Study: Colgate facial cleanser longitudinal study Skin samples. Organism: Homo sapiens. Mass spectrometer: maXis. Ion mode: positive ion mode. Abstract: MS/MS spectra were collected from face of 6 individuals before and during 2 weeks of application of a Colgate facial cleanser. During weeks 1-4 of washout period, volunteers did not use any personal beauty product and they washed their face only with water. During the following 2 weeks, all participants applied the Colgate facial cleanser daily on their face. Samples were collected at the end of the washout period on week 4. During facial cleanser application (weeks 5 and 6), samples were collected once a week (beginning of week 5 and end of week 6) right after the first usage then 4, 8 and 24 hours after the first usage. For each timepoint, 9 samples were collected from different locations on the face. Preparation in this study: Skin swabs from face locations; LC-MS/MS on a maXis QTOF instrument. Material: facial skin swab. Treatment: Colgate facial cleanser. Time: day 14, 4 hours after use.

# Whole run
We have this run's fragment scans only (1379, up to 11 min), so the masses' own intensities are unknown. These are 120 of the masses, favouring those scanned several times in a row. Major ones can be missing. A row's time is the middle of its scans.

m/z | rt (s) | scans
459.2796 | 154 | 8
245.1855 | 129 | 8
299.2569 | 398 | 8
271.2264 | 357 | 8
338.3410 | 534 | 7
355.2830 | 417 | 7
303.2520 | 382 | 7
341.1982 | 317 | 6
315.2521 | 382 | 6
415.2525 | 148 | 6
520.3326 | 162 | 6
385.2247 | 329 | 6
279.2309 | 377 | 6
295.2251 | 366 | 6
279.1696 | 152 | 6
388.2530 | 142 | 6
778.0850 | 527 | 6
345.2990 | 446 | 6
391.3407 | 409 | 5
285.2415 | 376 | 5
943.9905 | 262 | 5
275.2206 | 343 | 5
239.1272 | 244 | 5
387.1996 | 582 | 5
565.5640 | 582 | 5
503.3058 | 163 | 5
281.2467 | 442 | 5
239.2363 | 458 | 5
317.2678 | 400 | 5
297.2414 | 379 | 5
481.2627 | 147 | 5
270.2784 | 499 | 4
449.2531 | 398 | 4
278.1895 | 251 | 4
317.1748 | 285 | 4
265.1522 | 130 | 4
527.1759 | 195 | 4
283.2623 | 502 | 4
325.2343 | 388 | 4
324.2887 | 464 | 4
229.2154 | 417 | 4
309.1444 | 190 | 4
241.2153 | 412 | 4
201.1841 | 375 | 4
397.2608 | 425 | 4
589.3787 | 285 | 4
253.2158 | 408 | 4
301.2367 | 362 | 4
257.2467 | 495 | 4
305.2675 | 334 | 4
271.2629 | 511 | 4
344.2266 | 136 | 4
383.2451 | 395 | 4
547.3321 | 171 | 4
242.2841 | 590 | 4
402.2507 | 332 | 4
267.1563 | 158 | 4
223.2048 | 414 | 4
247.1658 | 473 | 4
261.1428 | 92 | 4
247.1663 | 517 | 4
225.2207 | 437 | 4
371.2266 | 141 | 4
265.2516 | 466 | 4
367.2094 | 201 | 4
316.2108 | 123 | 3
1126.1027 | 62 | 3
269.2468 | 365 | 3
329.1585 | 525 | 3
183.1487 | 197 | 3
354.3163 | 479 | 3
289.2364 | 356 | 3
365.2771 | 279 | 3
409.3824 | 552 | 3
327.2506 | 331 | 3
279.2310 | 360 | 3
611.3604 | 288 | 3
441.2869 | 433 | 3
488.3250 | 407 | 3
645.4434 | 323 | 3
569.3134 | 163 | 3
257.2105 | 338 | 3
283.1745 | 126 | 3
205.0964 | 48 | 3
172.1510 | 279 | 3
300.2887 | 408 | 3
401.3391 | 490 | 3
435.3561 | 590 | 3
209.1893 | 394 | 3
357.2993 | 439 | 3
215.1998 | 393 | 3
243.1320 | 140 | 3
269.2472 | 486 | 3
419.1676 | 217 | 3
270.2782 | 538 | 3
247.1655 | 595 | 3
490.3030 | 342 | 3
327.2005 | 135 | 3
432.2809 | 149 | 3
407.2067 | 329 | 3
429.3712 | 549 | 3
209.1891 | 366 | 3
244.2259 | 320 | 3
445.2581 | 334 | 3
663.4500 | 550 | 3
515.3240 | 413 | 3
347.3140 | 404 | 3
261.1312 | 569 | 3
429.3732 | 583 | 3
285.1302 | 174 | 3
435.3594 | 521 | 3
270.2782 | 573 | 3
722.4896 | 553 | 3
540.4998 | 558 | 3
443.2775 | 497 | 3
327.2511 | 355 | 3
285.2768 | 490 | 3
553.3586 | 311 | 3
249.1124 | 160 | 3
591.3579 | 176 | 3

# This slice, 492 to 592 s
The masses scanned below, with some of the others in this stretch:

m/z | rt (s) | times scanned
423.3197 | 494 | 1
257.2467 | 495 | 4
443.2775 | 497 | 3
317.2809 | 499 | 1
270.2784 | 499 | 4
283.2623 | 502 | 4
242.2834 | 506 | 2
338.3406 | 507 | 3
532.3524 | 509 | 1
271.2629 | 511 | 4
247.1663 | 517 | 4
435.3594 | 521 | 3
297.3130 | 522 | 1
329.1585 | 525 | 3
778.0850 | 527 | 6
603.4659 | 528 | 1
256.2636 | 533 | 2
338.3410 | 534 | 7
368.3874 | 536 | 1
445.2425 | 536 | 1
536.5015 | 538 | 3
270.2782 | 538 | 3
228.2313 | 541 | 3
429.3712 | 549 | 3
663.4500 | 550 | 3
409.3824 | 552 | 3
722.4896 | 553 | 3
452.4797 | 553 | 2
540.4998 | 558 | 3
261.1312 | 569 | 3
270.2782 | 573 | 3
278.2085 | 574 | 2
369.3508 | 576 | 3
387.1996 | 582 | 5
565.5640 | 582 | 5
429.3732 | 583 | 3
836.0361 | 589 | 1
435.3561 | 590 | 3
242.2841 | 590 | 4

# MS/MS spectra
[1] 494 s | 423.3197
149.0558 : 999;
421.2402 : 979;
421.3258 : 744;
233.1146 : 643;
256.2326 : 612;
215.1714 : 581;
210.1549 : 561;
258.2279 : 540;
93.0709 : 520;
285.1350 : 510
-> Composition C27H44NaO2+; not identified further. This ion alone may not settle the call. Much of the strong signal is not assigned to this ion.

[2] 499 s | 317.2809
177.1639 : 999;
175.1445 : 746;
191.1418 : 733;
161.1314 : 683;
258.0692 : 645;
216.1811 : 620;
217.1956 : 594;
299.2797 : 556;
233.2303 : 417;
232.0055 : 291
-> Composition C22H37O+; not identified further. A better scan would help confirm this.

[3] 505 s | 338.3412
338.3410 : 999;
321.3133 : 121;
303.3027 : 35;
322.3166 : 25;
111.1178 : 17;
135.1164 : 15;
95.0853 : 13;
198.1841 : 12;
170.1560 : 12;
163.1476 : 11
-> Composition C22H44NO+; not identified further. Confidence 1.00.
Peaks:
  338.3410 precursor
  321.3133 C22H41O+ (NH3 lost)
  303.3027 C22H39+ (H2O + NH3 lost)
  198.1841 C12H24NO+ (C10H20 lost)
  163.1476 C12H19+
  135.1164 C10H15+
  111.1178 C8H15+
  95.0853 C7H11+

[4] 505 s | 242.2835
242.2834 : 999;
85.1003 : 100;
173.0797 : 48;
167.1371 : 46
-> Composition C16H36N+; not identified further. Confidence 1.00. Class: Organonitrogen compounds.
Peaks:
  242.2834 precursor
  85.1003 C6H13+ (C10H23N lost)

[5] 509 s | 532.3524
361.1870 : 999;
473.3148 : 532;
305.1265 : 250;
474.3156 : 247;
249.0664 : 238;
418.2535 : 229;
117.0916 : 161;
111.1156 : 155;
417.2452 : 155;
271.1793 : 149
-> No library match. No formula scored well. By mass alone: 117.0916 C6H13O2+, 111.1156 C8H15+.

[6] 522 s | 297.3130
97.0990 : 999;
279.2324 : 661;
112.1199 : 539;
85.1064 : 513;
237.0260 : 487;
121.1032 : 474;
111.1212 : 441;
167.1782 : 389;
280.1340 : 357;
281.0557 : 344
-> Composition C20H41O+; not identified further. A better scan would help confirm this. Much of the strong signal is not assigned to this ion.

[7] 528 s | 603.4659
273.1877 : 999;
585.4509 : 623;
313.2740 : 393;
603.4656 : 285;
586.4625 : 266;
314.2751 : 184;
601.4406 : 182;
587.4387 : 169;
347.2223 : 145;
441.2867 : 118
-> Tentative composition C37H63O6+. A better scan would help confirm this.

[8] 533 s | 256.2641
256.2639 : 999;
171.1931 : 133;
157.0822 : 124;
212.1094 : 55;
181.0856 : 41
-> Tentative composition C16H34NO+. A better scan would help confirm this.

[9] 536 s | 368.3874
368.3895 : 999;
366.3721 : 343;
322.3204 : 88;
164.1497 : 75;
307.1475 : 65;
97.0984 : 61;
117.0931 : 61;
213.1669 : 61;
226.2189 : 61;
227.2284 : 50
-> Tentative composition C24H50NO+.

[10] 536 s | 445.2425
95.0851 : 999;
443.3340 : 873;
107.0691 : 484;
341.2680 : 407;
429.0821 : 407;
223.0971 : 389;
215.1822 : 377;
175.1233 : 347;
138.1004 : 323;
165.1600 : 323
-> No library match. No formula scored well. By mass alone: 107.0691 C4H11O3+, 95.0851 C7H11+.

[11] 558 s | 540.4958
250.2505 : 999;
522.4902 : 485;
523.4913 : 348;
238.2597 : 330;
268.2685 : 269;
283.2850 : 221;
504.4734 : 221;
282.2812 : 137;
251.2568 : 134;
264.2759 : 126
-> Composition C33H66NO4+; not identified further. Confidence 0.94.
Peaks:
  522.4902 C33H64NO3+ (H2O lost)
  504.4734 C33H62NO2+ (2 H2O lost)
  250.2505 C17H32N+

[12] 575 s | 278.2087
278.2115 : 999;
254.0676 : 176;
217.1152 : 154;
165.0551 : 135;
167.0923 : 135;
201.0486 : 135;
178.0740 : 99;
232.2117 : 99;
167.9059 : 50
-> Tentative composition C17H28NO2+. A better scan would help confirm this.

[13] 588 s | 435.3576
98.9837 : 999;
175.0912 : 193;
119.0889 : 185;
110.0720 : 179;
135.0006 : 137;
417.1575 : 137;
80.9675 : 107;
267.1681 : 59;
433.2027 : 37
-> [M+H]+ of C24H51O4P; best candidate, uncertain: Tris(2-ethylhexyl)phosphate, CCCCC(CC)COP(=O)(OCC(CC)CCCC)OCC(CC)CCCC. Confidence 0.53.
Peaks:
  98.9837 H4O4P+
Chance of each structure for C24H51O4P [M+H]+:
  Tris(2-ethylhexyl)phosphate, CCCCC(CC)COP(=O)(OCC(CC)CCCC)OCC(CC)CCCC 0.53
  didodecyl hydrogen phosphate, CCCCCCCCCCCCOP(=O)(O)OCCCCCCCCCCCC 0.05
  trioctyl phosphate, CCCCCCCCOP(=O)(OCCCCCCCC)OCCCCCCCC 0.03
  none of these 0.39

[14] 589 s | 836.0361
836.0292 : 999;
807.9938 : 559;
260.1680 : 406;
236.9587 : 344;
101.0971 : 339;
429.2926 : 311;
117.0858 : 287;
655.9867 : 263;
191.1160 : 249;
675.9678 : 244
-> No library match. No formula scored well. By mass alone: 101.0971 C6H13O+.

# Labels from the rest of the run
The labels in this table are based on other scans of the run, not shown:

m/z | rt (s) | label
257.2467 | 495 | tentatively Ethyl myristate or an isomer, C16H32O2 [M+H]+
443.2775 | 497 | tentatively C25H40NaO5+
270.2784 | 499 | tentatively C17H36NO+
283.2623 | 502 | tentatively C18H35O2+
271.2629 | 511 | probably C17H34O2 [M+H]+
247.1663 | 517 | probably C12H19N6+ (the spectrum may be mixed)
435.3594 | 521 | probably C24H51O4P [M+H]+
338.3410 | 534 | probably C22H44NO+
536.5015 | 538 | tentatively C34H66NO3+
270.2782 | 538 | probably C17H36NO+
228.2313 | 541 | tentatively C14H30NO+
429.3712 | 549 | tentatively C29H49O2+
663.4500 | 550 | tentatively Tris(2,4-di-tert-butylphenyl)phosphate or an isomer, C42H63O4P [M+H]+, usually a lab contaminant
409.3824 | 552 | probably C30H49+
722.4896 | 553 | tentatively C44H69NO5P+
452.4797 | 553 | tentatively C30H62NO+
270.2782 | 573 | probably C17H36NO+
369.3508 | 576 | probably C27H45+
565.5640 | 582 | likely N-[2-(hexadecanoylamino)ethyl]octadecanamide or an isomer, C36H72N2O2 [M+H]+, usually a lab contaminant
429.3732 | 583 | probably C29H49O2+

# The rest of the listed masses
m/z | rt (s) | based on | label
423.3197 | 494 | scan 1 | probably C27H44NaO2+ (the spectrum may be mixed)
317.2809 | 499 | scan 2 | probably C22H37O+
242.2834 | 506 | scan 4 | C16H36N+
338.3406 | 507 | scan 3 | C22H44NO+
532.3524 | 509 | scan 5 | unknown
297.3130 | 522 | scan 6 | probably C20H41O+ (the spectrum may be mixed)
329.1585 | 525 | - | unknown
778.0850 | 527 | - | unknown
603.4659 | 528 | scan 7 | tentatively C37H63O6+
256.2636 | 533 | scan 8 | tentatively C16H34NO+
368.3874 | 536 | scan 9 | tentatively C24H50NO+
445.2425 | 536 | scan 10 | unknown
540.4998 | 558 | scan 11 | C33H66NO4+
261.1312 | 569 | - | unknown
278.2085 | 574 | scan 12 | tentatively C17H28NO2+
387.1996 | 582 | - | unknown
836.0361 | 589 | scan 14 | unknown
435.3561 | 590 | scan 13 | tentatively Tris(2-ethylhexyl)phosphate, C24H51O4P [M+H]+, usually a lab contaminant
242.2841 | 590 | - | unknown